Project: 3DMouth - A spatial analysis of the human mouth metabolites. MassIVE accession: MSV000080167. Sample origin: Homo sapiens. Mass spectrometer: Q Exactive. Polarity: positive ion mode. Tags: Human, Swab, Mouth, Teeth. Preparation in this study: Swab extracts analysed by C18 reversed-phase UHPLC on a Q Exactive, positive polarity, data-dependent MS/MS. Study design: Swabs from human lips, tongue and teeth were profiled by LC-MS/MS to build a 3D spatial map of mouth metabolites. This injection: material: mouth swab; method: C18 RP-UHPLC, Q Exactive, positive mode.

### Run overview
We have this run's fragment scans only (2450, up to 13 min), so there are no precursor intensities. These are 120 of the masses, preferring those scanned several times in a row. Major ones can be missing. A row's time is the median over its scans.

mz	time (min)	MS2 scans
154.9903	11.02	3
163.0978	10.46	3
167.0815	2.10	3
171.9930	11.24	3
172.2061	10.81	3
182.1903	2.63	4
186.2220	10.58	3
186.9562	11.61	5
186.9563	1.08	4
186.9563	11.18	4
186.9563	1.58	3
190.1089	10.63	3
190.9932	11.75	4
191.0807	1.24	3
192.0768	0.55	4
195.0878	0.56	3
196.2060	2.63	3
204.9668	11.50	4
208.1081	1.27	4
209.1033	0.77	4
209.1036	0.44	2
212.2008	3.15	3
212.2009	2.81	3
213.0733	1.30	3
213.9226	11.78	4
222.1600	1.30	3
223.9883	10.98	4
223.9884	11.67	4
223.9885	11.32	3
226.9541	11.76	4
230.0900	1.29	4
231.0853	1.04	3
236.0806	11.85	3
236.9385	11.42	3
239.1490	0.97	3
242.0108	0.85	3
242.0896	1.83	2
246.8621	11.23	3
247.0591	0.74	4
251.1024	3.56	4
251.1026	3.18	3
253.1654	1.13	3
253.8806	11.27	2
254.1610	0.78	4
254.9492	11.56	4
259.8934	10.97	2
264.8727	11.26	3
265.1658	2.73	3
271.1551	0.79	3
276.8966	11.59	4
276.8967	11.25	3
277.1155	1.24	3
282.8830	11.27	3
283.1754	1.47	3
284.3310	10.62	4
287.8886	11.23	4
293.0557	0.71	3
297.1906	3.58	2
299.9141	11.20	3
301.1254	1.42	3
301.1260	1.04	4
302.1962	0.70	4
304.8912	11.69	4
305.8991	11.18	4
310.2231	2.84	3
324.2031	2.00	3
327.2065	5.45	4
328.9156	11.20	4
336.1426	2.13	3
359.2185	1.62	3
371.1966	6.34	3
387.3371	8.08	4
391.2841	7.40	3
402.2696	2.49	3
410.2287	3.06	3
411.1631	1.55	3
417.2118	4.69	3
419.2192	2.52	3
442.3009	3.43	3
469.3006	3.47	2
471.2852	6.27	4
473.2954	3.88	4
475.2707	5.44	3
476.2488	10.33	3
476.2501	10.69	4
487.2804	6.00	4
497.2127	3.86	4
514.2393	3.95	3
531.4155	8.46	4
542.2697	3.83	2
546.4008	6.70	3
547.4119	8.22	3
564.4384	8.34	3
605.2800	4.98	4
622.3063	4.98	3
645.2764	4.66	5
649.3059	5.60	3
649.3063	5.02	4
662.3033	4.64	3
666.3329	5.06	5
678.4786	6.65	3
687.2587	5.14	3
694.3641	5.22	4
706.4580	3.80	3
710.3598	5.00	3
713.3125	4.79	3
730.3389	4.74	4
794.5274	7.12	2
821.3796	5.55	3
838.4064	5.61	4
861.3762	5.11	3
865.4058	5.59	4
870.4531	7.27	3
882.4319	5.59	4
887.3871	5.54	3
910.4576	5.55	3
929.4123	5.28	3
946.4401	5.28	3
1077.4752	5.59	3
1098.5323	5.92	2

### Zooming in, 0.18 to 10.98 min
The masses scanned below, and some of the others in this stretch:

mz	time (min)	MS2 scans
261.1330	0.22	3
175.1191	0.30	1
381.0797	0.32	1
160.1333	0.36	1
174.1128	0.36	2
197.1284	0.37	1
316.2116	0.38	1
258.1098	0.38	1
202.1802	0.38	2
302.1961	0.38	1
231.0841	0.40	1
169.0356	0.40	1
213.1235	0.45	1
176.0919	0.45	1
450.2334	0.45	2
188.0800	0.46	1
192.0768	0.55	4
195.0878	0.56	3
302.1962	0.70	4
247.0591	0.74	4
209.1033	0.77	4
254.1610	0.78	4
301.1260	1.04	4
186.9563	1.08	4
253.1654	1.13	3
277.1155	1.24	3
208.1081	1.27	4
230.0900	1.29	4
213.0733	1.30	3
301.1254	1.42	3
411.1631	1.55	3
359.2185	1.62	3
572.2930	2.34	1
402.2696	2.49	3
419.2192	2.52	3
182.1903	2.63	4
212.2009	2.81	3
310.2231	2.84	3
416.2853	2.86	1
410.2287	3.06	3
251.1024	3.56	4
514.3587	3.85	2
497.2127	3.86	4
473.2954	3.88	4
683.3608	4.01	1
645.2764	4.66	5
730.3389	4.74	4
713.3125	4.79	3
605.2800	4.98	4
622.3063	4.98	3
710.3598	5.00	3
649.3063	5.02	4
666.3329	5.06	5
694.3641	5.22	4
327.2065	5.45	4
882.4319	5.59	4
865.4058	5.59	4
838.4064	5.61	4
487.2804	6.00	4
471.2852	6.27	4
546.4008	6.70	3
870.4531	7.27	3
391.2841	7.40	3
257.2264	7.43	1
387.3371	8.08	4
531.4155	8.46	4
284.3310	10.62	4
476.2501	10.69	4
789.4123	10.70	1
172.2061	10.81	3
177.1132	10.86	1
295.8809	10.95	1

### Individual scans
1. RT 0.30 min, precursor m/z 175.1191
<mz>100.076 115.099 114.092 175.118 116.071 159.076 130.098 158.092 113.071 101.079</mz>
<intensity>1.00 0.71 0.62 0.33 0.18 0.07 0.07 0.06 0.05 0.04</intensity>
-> [M+H]+ of C6H14N4O2; best candidate, uncertain: Arginine, NC(N)=NCCCC(N)C(=O)O.

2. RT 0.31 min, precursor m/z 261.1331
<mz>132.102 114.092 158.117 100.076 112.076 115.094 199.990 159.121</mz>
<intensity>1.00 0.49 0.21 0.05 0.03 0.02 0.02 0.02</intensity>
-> Tentative composition C12H21O6+. This scan alone may not settle the call. Much of the strong signal is not assigned to this ion.

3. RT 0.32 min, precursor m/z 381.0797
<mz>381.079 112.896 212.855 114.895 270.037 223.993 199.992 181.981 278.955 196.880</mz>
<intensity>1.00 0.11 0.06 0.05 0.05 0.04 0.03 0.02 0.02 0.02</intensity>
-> Likely inorganic or metal-containing ion. This scan alone may not settle the call.

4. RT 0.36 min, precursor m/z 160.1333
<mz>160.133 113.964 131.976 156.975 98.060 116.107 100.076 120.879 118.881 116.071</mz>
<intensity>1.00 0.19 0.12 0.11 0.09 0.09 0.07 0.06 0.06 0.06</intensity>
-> Ion formula C8H18NO2+; adduct and structure open.

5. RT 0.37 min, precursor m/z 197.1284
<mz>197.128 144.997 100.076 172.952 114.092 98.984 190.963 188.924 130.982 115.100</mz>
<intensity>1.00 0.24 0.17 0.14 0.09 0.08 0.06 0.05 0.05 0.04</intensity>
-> Tentative composition C10H17N2O2+. This scan alone may not settle the call.

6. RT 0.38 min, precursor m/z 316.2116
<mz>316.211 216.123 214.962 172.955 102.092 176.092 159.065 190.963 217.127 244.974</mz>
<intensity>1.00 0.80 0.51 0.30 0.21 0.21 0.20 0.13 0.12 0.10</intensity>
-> Tentative composition C16H30NO5+.
Peak formulas, by exact mass:
- 316.211 precursor
- 216.123 C10H18NO4+ (C6H12O lost)
- 176.092 C7H14NO4+ (C9H16O lost)
- 159.065 C7H11O4+ (C9H19NO lost)
- 102.092 C5H12NO+
Chance of each structure for C16H29NO5 [M+H]+:
- 19% COC(=O)CCC(=O)OCCN1C(C)(C)CC(O)CC1(C)C
- 15% C=C(CC(=O)OC)OOCCN1C(C)(C)CC(O)CC1(C)C
- 66% none of these

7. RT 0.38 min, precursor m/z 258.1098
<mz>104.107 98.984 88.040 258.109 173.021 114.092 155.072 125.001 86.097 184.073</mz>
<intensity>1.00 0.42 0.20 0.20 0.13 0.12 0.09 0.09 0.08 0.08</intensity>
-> Ion formula C8H21NO6P+; adduct and structure open.
Peak formulas, by exact mass:
- 258.109 precursor
- 184.073 C5H15NO4P+ (C3H6O2 lost)
- 173.021 C3H10O6P+ (C5H11N lost)
- 125.001 C2H6O4P+ (C6H15NO2 lost)
- 114.092 C6H12NO+
- 104.107 C5H14NO+ (C3H7O5P lost)
- 98.984 H4O4P+ (C8H17NO2 lost)
- 88.040 C3H6NO2+
- 86.097 C5H12N+ (C3H9O6P lost)

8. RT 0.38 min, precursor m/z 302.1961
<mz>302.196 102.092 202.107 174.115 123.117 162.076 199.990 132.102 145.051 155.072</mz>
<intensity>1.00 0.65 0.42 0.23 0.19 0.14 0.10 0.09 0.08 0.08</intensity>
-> Tentative composition C15H28NO5+.
Peak formulas, by exact mass:
- 302.196 precursor
- 202.107 C9H16NO4+ (C6H12O lost)
- 174.115 C8H16NO3+ (C7H12O2 lost)
- 162.076 C6H12NO4+ (C9H16O lost)
- 145.051 C6H9O4+ (C9H19NO lost)
- 132.102 C6H14NO2+ (C9H14O3 lost)
- 123.117 C9H15+ (C6H13NO5 lost)
- 102.092 C5H12NO+
Chance of each structure for C15H27NO5 [M+H]+:
- 20% CC1(C)CC(OC(=O)CCC(=O)O)CC(C)(C)N1CCO
- 80% none of these

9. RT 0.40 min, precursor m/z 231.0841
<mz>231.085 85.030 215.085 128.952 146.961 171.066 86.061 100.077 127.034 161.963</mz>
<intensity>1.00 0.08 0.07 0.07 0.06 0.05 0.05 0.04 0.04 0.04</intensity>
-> Ion formula C9H12N4NaO2+; adduct and structure open. This ion alone may not settle the call.

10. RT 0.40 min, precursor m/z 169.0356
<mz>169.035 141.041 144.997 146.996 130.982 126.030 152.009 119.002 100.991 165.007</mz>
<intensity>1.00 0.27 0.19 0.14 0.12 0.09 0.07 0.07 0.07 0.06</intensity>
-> Tentatively Uric acid, O=c1[nH]c(=O)c2[nH]c(O)nc2[nH]1 or a related isomer (C5H4N4O3, [M+H]+).

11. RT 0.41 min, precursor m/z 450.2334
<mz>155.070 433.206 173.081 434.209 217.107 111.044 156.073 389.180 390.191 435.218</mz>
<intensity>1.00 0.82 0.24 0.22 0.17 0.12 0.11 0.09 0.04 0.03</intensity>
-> [M+NH4]+ of C20H32O10, probably 1,4,7,14,17,20-hexaoxacyclohexacosane-8,13,21,26-tetrone, O=C1CCCCC(=O)OCCOCCOC(=O)CCCCC(=O)OCCOCCO1.
Peak formulas, by exact mass:
- 433.206 C20H33O10+ (NH3 lost)
- 389.180 C18H29O9+ (C2H7NO lost)
- 217.107 C10H17O5+
- 111.044 C6H7O2+
Chance of each structure for C20H32O10 [M+NH4]+:
- 74% 1,4,7,14,17,20-hexaoxacyclohexacosane-8,13,21,26-tetrone, O=C1CCCCC(=O)OCCOCCOC(=O)CCCCC(=O)OCCOCCO1
- 26% none of these

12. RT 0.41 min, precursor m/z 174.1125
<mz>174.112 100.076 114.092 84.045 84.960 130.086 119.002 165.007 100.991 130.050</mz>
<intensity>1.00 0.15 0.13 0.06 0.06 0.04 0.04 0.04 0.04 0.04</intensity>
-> Likely formula C8H15NO3 ([M+H]+, ion C8H16NO3+).
Peak formulas, by exact mass:
- 174.112 precursor
- 130.086 C6H12NO2+ (C2H4O lost)
- 130.050 C5H8NO3+ (C3H8 lost)
- 114.092 C6H12NO+ (C2H4O2 lost)
- 100.076 C5H10NO+ (C3H6O2 lost)
- 84.045 C4H6NO+ (C4H10O2 lost)

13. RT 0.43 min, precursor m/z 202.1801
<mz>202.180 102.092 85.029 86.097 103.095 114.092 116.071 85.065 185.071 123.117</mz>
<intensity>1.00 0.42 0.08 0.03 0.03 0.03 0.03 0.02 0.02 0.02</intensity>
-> [M+H]+ of C11H23NO2, probably 4-Hydroxy-1-(2-hydroxyethyl)-2,2,6,6-tetramethylpiperidine, CC1(C)CC(O)CC(C)(C)N1CCO. Likely class: Piperidines.
Peak formulas, by exact mass:
- 202.180 precursor
- 123.117 C9H15+
- 116.071 C5H10NO2+ (C6H14 lost)
- 114.092 C6H12NO+ (C5H12O lost)
- 102.092 C5H12NO+ (C6H12O lost)
- 86.097 C5H12N+ (C6H12O2 lost)
- 85.065 C5H9O+ (C6H15NO lost)
- 85.029 C4H5O2+
Chance of each structure for C11H23NO2 [M+H]+:
- 75% 4-Hydroxy-1-(2-hydroxyethyl)-2,2,6,6-tetramethylpiperidine, CC1(C)CC(O)CC(C)(C)N1CCO
- 3% 1-hydroxy-2,2,6-trimethyl-6-propylpiperidin-4-ol, CCCC1(C)CC(O)CC(C)(C)N1O
- 22% none of these

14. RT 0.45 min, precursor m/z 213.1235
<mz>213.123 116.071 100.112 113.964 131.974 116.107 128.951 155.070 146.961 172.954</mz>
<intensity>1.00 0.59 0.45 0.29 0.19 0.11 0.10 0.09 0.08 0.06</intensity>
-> Likely formula C10H16N2O3 ([M+H]+, ion C10H17N2O3+).
Peak formulas, by exact mass:
- 213.123 precursor
- 116.107 C6H14NO+ (C4H3NO2 lost)
- 116.071 C5H10NO2+ (C5H7NO lost)
- 100.112 C6H14N+ (C4H3NO3 lost)
Chance of each structure for C10H16N2O3 [M+H]+:
- 35% Pro-Pro, O=C(O)C1CCCN1C(=O)C1CCCN1
- 65% none of these

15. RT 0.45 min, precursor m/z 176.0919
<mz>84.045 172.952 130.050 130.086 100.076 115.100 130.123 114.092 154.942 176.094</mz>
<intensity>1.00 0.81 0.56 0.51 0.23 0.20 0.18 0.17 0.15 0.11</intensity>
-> [M+H]+ of C7H13NO4; best candidate, uncertain: Poly(gamma-ethyl L-glutamate), CCOC(=O)CCC(N)C(=O)O.
Peak formulas, by exact mass:
- 176.094 precursor
- 130.086 C6H12NO2+ (CH2O2 lost)
- 130.050 C5H8NO3+ (C2H6O lost)
- 114.092 C6H12NO+ (CH2O3 lost)
- 100.076 C5H10NO+ (C2H4O3 lost)
- 84.045 C4H6NO+ (C3H8O3 lost)
Chance of each structure for C7H13NO4 [M+H]+:
- 53% Poly(gamma-ethyl L-glutamate), CCOC(=O)CCC(N)C(=O)O
- 47% none of these

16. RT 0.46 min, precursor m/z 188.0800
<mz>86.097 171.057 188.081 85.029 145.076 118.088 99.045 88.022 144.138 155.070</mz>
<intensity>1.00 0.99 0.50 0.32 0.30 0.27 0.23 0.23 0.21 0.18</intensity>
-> Tentative composition C10H10N3O+. This scan alone may not settle the call.

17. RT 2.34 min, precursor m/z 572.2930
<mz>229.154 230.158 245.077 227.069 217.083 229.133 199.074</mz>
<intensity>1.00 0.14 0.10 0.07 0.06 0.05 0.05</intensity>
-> Ion formula C25H42N5O10+; adduct and structure open.
Peak formulas, by exact mass:
- 245.077 C9H13N2O6+
- 229.154 C11H21N2O3+
- 217.083 C8H13N2O5+

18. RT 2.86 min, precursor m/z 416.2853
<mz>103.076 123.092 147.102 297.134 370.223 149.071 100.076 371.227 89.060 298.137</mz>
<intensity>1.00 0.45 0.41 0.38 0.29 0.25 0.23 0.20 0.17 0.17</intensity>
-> Ion formula C18H42NO9+; adduct and structure open.
Peak formulas, by exact mass:
- 371.227 C16H35O9+ (C2H7N lost)
- 147.102 C7H15O3+
- 103.076 C5H11O2+
- 89.060 C4H9O2+

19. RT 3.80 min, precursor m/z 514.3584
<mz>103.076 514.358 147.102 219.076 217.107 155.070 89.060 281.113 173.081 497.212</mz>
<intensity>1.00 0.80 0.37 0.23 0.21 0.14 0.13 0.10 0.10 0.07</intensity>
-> Ion formula C24H52NO10+; adduct and structure open. This ion alone may not settle the call.
Peak formulas, by exact mass:
- 514.358 precursor
- 217.107 C10H17O5+
- 147.102 C7H15O3+
- 103.076 C5H11O2+
- 89.060 C4H9O2+

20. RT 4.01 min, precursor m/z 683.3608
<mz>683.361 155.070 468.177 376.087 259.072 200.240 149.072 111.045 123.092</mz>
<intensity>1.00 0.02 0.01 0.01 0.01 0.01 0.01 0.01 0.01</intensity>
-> Likely formula C30H60O14 ([M+K]+, ion C30H60KO14+). This ion alone may not settle the call.
Peak formulas, by exact mass:
- 683.361 precursor
- 259.072 C13H16KO3+
- 149.072 C8H14K+
- 111.045 C6H7O2+

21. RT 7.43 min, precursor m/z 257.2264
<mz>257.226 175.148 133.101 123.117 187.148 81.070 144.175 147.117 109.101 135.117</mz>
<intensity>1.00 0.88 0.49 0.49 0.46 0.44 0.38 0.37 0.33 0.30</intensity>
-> Ion formula C19H29+; adduct and structure open.
Peak formulas, by exact mass:
- 257.226 precursor
- 187.148 C14H19+ (C5H10 lost)
- 175.148 C13H19+ (C6H10 lost)
- 147.117 C11H15+ (C8H14 lost)
- 135.117 C10H15+ (C9H14 lost)
- 123.117 C9H15+ (C10H14 lost)
- 109.101 C8H13+ (C11H16 lost)
- 81.070 C6H9+ (C13H20 lost)

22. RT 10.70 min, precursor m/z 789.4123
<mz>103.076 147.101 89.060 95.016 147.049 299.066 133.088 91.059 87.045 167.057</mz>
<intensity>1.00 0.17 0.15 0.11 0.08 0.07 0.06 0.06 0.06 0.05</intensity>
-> By mass alone: 89.060 C4H9O2+, 87.045 C4H7O2+. No formula scored well. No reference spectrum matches.

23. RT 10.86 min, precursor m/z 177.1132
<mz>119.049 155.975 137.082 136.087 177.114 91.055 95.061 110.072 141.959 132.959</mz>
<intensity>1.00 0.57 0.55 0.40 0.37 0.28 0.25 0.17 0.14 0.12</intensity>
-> Tentative composition C9H13N4+.
Peak formulas, by exact mass:
- 177.114 precursor
- 137.082 C6H9N4+ (C3H4 lost)
- 136.087 C7H10N3+ (C2H3N lost)
- 110.072 C5H8N3+ (C4H5N lost)
- 95.061 C5H7N2+ (C4H6N2 lost)
- 91.055 C7H7+ (C2H6N4 lost)

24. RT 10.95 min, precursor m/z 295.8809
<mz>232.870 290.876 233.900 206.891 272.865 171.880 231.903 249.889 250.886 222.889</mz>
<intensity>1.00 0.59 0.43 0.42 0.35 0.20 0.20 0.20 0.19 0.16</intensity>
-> Likely metal adduct ion.

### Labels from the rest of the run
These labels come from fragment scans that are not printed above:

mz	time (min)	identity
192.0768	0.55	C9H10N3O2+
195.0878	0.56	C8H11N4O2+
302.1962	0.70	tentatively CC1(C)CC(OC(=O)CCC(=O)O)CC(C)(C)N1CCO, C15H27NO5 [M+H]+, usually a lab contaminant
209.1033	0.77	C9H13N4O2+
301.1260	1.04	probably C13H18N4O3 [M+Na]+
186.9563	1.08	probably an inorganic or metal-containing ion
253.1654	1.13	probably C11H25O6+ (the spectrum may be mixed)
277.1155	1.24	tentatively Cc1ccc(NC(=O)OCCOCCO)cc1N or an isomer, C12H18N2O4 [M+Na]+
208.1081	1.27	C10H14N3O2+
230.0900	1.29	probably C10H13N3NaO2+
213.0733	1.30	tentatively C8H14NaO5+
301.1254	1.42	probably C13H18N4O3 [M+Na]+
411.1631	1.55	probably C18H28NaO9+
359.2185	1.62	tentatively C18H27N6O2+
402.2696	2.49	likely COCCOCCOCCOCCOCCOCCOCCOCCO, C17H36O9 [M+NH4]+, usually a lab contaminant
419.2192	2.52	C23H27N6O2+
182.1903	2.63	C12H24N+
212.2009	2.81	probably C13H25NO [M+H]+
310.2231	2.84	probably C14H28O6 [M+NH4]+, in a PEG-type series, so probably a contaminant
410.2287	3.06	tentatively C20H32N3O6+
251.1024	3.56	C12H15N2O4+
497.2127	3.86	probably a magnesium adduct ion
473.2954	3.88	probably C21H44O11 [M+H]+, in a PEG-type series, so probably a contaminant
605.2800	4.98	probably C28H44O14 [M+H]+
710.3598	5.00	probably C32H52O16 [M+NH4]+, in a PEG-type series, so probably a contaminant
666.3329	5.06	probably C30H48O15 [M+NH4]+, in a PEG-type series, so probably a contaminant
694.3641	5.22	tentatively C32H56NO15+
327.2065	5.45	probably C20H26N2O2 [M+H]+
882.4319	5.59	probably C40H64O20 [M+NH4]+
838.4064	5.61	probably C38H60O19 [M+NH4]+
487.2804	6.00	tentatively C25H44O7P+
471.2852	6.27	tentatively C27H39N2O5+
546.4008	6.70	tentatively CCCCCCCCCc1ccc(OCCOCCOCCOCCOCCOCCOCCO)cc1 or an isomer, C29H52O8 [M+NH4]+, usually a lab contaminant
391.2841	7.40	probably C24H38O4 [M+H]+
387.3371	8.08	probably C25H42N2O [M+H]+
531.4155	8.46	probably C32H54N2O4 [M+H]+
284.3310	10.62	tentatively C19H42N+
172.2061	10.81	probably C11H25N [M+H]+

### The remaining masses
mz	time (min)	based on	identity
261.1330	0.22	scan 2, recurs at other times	tentatively C12H21O6+ (the spectrum may be mixed) (perhaps background, or a peak's tail)
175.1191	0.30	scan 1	tentatively Arginine, C6H14N4O2 [M+H]+
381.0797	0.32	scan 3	probably an inorganic or metal-containing ion
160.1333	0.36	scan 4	probably C8H18NO2+
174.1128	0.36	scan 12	probably C8H15NO3 [M+H]+
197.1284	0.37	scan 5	tentatively C10H17N2O2+
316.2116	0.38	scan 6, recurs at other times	tentatively C16H30NO5+ (perhaps background, or a peak's tail)
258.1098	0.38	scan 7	C8H21NO6P+
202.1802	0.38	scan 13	likely 4-Hydroxy-1-(2-hydroxyethyl)-2,2,6,6-tetramethylpiperidine, C11H23NO2 [M+H]+, usually a lab contaminant
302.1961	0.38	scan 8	tentatively C15H28NO5+
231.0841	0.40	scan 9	probably C9H12N4NaO2+
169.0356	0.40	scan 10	tentatively Uric acid or an isomer, C5H4N4O3 [M+H]+
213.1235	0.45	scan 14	probably C10H16N2O3 [M+H]+
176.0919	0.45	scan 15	tentatively Poly(gamma-ethyl L-glutamate), C7H13NO4 [M+H]+
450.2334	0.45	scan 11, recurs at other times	likely 1,4,7,14,17,20-hexaoxacyclohexacosane-8,13,21,26-tetrone, C20H32O10 [M+NH4]+, usually a lab contaminant (perhaps background, or a peak's tail)
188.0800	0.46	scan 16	tentatively C10H10N3O+
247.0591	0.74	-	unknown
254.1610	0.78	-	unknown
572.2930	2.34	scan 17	C25H42N5O10+
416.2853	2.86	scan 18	C18H42NO9+, in a PEG-type series, so probably a contaminant
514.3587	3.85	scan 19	probably C24H52NO10+, in a PEG-type series, so probably a contaminant
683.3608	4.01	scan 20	probably C30H60O14 [M+K]+
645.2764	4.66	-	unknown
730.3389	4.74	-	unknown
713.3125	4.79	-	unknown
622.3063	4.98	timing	probably [M+NH4]+ of the molecule that gives 605.2800 (C28H44O14)
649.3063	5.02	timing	probably [M+H]+ of the molecule that gives 666.3329 (C30H48O15), in a PEG-type series, so probably a contaminant
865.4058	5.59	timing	probably [M+H]+ of the molecule that gives 882.4319 (C40H64O20)
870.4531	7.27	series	probably an ethoxylated polymer, in a series with steps of C2H4O
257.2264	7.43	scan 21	C19H29+
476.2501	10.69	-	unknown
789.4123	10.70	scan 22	unknown
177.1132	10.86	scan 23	tentatively C9H13N4+
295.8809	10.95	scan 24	probably a metal adduct ion

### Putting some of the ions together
- At 4.98 min, 2 masses probably come from one molecule, C28H44O14: 605.2800 [M+H]+ and 622.3063 [M+NH4]+.
- At 5.06 min, 2 masses probably come from one molecule, C30H48O15, in a PEG-type series, so probably a contaminant: 666.3329 [M+NH4]+ and 649.3063 [M+H]+.
- At 5.59 min, 2 masses probably come from one molecule, C40H64O20: 882.4319 [M+NH4]+ and 865.4058 [M+H]+.